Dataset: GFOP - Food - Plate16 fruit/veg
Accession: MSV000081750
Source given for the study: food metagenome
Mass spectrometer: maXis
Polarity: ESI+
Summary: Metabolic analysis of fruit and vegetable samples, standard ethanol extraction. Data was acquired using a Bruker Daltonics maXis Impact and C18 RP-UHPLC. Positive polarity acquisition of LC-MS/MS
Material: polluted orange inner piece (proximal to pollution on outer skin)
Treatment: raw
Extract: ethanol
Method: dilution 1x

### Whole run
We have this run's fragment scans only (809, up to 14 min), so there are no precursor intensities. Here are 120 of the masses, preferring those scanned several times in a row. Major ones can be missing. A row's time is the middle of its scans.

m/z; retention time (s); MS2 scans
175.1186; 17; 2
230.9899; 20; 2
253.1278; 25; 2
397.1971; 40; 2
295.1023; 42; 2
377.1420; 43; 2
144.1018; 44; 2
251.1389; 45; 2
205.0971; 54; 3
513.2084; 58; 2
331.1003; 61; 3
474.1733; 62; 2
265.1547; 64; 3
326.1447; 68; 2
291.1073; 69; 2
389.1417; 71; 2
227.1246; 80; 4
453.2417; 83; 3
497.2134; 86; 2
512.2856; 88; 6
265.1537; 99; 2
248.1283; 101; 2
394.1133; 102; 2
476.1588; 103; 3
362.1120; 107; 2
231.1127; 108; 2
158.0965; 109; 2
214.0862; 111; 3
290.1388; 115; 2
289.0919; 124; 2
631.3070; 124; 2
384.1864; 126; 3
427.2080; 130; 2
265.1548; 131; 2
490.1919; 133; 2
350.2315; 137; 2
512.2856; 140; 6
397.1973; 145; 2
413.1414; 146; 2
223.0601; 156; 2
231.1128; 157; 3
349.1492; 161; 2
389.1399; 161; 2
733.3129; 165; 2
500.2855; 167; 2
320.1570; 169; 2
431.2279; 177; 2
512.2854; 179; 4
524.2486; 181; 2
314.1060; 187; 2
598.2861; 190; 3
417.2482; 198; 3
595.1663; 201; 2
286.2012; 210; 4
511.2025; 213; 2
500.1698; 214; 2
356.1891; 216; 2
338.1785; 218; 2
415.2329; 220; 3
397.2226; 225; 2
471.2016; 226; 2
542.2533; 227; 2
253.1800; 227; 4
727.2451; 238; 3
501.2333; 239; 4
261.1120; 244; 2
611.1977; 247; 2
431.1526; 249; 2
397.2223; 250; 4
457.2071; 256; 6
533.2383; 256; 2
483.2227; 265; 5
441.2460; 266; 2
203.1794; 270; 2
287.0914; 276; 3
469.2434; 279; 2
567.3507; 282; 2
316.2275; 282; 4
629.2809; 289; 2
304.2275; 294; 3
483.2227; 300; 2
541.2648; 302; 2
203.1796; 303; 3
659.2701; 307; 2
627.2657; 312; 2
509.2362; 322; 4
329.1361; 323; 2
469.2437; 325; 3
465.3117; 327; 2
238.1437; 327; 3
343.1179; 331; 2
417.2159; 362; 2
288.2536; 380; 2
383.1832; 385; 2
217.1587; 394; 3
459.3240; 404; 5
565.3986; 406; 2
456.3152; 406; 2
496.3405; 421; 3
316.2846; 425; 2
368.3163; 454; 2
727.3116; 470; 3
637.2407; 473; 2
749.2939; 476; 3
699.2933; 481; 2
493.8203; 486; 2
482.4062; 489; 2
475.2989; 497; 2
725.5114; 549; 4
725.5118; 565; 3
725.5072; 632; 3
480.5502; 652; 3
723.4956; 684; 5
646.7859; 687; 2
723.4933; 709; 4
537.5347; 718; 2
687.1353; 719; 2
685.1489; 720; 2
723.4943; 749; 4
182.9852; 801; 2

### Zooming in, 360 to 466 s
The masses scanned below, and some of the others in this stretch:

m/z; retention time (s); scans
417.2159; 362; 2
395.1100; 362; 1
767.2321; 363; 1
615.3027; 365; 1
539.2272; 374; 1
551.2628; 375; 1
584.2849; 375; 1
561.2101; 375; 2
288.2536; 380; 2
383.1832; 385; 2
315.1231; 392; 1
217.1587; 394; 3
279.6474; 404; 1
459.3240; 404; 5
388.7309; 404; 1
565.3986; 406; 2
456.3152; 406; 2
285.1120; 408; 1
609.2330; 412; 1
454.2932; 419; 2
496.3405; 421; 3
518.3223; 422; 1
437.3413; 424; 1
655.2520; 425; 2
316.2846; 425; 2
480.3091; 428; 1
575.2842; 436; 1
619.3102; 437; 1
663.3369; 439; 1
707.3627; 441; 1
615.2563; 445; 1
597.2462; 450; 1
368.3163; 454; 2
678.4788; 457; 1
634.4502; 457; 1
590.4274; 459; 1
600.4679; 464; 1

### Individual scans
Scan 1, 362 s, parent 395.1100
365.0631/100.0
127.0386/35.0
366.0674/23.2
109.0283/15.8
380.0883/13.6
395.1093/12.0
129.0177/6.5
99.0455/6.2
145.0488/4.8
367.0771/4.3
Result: Likely Tangeritin, COc1ccc(-c2cc(=O)c3c(OC)c(OC)c(OC)c(OC)c3o2)cc1 or a close isomer (C20H20O7, [M+Na]+). Estimated probability 0.71.
Chance of each structure for C20H20O7 [M+Na]+: Tangeritin, COc1ccc(-c2cc(=O)c3c(OC)c(OC)c(OC)c(OC)c3o2)cc1 (0.45) | 5,6,7,8-tetramethoxy-2-(2-methoxyphenyl)chromen-4-one, COc1ccccc1-c1cc(=O)c2c(OC)c(OC)c(OC)c(OC)c2o1 (0.05) | Sinensetin, COc1ccc(-c2cc(=O)c3c(OC)c(OC)c(OC)cc3o2)cc1OC (0.04) | not listed (0.46)
Peak assignments: 395.1093 = C20H20NaO7+ (precursor) | 365.0631 = C18H14NaO7+ | 145.0488 = C6H9O4+ | 129.0177 = C5H5O4+ | 127.0386 = C6H7O3+ | 109.0283 = C6H5O2+

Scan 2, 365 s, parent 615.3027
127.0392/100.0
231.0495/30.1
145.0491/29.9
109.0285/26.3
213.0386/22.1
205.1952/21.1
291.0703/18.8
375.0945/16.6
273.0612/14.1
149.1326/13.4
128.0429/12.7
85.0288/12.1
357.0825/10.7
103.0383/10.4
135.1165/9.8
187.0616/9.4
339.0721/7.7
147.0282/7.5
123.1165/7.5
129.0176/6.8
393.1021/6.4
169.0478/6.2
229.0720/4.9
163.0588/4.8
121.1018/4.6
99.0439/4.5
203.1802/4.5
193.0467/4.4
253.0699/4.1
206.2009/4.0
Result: Low-mass fragments fit 149.1326 C11H17+, 135.1165 C10H15+, 127.0392 C6H7O3+, 123.1165 C9H15+, 109.0285 C6H5O2+, 85.0288 C4H5O2+. Candidate ion formulas, none certain: C31H43N4O9+, score 0.10. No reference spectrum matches.

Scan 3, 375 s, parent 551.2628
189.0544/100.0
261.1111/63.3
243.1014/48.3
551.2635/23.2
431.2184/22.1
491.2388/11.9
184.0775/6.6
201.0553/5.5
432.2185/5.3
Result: Tentative composition C30H40NaO8+. Estimated probability 0.62.
Peak assignments: 551.2635 = C30H40NaO8+ (precursor) | 491.2388 = C28H36NaO6+ | 431.2184 = C26H32NaO4+ | 261.1111 = C15H17O4+ | 243.1014 = C15H15O3+ | 201.0553 = C12H9O3+ | 189.0544 = C11H9O3+

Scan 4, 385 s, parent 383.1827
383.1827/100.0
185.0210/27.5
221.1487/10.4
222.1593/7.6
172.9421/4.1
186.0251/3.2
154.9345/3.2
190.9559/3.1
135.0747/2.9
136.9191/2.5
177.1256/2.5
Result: C21H28NaO5+; most likely C21H28O5 as [M+Na]+. No structure assigned. Another ion of the same compound would help confirm this. Estimated probability 0.89.
Peak assignments: 383.1827 = C21H28NaO5+ (precursor) | 185.0210 = C9H6NaO3+ | 177.1256 = C10H18NaO+

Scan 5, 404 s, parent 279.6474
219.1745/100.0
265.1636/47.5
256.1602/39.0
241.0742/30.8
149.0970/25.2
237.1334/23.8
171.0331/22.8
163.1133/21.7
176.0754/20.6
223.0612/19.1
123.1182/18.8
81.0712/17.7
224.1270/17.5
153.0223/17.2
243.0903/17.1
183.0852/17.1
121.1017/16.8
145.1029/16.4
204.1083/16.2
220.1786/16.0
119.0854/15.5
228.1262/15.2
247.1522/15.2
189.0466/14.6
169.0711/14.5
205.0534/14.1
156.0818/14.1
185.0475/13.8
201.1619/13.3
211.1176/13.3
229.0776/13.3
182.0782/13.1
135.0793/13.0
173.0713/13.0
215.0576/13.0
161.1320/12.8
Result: No formula scored well. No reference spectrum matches.

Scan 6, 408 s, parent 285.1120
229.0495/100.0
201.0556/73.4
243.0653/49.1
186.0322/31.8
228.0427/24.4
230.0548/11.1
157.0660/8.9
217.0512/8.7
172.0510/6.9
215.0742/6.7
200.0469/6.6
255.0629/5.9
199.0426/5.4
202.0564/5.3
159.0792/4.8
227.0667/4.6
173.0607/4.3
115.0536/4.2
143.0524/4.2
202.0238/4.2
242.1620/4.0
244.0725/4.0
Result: Tentative composition C17H17O4+. This spectrum alone may not be enough to confirm it. Estimated probability 0.60.
Peak assignments: 243.0653 = C14H11O4+ | 229.0495 = C13H9O4+ | 115.0536 = C9H7+

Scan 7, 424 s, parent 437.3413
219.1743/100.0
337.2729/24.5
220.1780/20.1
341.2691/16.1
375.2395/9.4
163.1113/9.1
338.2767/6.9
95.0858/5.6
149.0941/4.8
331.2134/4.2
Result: Composition C30H45O2+; not identified further. Estimated probability 0.90.
Peak assignments: 219.1743 = C15H23O+ | 163.1113 = C11H15O+ | 95.0858 = C7H11+

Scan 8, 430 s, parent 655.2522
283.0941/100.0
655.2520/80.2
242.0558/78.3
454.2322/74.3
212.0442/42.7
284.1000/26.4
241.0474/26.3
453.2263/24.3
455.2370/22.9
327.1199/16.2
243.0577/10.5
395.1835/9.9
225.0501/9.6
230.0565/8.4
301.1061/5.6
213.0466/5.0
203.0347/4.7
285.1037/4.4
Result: Tentative composition C36H40NaO10+. This scan alone may not settle the call.

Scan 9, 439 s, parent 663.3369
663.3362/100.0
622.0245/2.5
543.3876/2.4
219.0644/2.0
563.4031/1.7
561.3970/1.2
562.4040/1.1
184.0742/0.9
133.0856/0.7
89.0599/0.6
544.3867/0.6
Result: Low-mass fragments fit 133.0856 C6H13O3+, 89.0599 C4H9O2+. No formula scored well. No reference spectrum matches.

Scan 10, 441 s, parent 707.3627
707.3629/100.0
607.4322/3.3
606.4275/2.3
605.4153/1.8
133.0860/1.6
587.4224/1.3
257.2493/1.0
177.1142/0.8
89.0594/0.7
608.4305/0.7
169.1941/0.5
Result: Low-mass fragments fit 133.0860 C6H13O3+, 89.0594 C4H9O2+. No formula scored well. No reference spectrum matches.

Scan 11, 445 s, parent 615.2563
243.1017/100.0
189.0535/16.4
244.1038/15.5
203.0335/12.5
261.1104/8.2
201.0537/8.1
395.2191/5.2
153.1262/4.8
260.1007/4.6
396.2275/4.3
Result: Tentative composition C34H40NaO9+. Another ion of the same compound would help confirm this. Estimated probability 0.61.
Peak assignments: 395.2191 = C23H32NaO4+ | 261.1104 = C13H18NaO4+ | 243.1017 = C15H15O3+ | 203.0335 = C11H7O4+ | 201.0537 = C12H9O3+ | 189.0535 = C11H9O3+

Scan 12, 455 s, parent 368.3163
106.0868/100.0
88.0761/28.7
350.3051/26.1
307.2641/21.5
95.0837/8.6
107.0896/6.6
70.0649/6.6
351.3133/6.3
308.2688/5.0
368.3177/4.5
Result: A weak lead: FA 18:2 amide of diethanolamine, C22H41NO3, [M+H]+. Estimated probability 0.69.
Peak assignments: 368.3177 = C22H42NO3+ (precursor) | 350.3051 = C22H40NO2+ | 106.0868 = C4H12NO2+ | 88.0761 = C4H10NO+ | 70.0649 = C4H8N+

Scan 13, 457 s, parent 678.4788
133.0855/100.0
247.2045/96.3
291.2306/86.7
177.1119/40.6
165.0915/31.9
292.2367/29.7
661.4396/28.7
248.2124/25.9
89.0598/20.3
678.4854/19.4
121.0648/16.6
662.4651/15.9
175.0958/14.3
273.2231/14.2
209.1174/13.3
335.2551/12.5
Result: [M+NH4]+ of C35H64O11; a weak lead is CCCCCCCCCc1ccc(OCCOCCOCCOCCOCCOCCOCCOCCOCCOCCO)cc1 or something close to it. Estimated probability 0.50.
Chance of each structure for C35H64O11 [M+NH4]+: CCCCCCCCCc1ccc(OCCOCCOCCOCCOCCOCCOCCOCCOCCOCCO)cc1 (0.27) | CCCCCCC(C)(C)c1ccc(OCCOCCOCCOCCOCCOCCOCCOCCOCCOCCO)cc1 (0.16) | CC(C)CC(C)CC(C)c1ccc(OCCOCCOCCOCCOCCOCCOCCOCCOCCOCCO)cc1 (0.04) | not listed (0.53)
Peak assignments: 678.4854 = C35H68NO11+ (precursor) | 291.2306 = C19H31O2+ | 248.2124 = C17H28O+• | 247.2045 = C17H27O+ | 209.1174 = C12H17O3+ | 177.1119 = C8H17O4+ | 175.0958 = C8H15O4+ | 165.0915 = C10H13O2+ | 133.0855 = C6H13O3+ | 121.0648 = C8H9O+ | 89.0598 = C4H9O2+

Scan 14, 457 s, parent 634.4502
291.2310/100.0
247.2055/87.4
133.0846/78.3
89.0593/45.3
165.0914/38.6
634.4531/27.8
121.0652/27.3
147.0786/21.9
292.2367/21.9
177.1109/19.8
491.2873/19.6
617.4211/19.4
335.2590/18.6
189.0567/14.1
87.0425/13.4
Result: [M+NH4]+ of C33H60O10; best candidate, uncertain: Nonoxynol-9, CCCCCCCCCc1ccc(OCCOCCOCCOCCOCCOCCOCCOCCOCCO)cc1. Estimated probability 0.52.
Chance of each structure for C33H60O10 [M+NH4]+: Nonoxynol-9, CCCCCCCCCc1ccc(OCCOCCOCCOCCOCCOCCOCCOCCOCCO)cc1 (0.52) | CCC(C)CCC(CC)c1ccc(OCCOCCOCCOCCOCCOCCOCCOCCOCCO)cc1 (0.07) | CCC(C)CC(C)(CC)c1ccc(OCCOCCOCCOCCOCCOCCOCCOCCOCCO)cc1 (0.06) | CCCCCCC(C)(C)c1ccc(OCCOCCOCCOCCOCCOCCOCCOCCOCCO)cc1 (0.05) | not listed (0.30)
Peak assignments: 634.4531 = C33H64NO10+ (precursor) | 291.2310 = C19H31O2+ | 247.2055 = C17H27O+ | 165.0914 = C10H13O2+ | 121.0652 = C8H9O+ | 89.0593 = C4H9O2+

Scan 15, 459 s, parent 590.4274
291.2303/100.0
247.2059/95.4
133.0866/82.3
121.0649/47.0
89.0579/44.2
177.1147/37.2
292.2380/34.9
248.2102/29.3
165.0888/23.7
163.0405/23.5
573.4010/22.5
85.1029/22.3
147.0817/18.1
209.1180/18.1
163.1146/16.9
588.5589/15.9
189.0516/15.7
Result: Composition C31H60NO9+; not identified further. This scan alone may not settle the call.

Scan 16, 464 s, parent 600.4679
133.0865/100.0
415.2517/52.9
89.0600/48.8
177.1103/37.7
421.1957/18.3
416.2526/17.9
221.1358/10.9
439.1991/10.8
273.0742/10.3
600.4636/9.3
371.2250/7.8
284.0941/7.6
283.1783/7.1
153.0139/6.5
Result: Likely Polidocanol, CCCCCCCCCCCCOCCOCCOCCOCCOCCOCCOCCOCCOCCO or a close isomer (C30H62O10, [M+NH4]+).

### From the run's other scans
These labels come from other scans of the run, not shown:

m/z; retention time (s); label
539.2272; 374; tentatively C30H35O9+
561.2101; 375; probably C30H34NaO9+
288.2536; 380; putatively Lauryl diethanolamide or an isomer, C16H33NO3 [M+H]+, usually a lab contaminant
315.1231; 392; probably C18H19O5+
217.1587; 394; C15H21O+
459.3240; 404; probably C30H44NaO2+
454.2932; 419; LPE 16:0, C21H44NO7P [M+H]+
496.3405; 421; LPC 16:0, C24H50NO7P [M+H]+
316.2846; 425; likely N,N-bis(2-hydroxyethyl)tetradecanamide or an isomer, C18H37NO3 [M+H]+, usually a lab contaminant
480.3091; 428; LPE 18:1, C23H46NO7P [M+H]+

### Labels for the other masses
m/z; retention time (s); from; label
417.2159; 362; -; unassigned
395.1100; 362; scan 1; likely Tangeritin or an isomer, C20H20O7 [M+Na]+
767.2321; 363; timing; probably [2M+Na]+ of the molecule that gives 395.1100 (likely Tangeritin or an isomer)
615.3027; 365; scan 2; unassigned
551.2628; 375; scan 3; tentatively C30H40NaO8+
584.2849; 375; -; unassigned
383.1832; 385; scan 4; probably C21H28O5 [M+Na]+
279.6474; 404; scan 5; unassigned
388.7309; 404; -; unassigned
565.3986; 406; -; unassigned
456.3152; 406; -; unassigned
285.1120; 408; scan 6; tentatively C17H17O4+
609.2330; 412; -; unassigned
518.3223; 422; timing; probably [M+Na]+ of the molecule that gives 496.3405 (LPC 16:0)
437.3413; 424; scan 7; C30H45O2+
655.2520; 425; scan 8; tentatively C36H40NaO10+
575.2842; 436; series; probably a PEG-type polymer or detergent, in a series 44.026 Da apart in neutral mass
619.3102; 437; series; probably a PEG-type polymer or detergent, in a series 44.026 Da apart in neutral mass
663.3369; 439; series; probably a PEG-type polymer or detergent, in a series 44.026 Da apart in neutral mass
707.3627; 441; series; probably a PEG-type polymer or detergent, in a series 44.026 Da apart in neutral mass
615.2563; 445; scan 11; tentatively C34H40NaO9+
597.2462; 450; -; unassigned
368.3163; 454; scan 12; tentatively FA 18:2 amide of diethanolamine, C22H41NO3 [M+H]+, usually a lab contaminant
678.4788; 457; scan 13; tentatively CCCCCCCCCc1ccc(OCCOCCOCCOCCOCCOCCOCCOCCOCCOCCO)cc1 or an isomer, C35H64O11 [M+NH4]+, usually a lab contaminant
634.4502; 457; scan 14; tentatively Nonoxynol-9, C33H60O10 [M+NH4]+, usually a lab contaminant
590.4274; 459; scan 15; probably C31H60NO9+
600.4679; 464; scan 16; likely Polidocanol or an isomer, C30H62O10 [M+NH4]+, usually a lab contaminant

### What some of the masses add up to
- At 362 s, 2 masses probably come from one molecule, likely Tangeritin or an isomer (C20H20O7): 395.1100 [M+Na]+ and 767.2321 [2M+Na]+.
- At 421 s, 2 masses probably come from one molecule, LPC 16:0 (C24H50NO7P): 496.3405 [M+H]+ and 518.3223 [M+Na]+.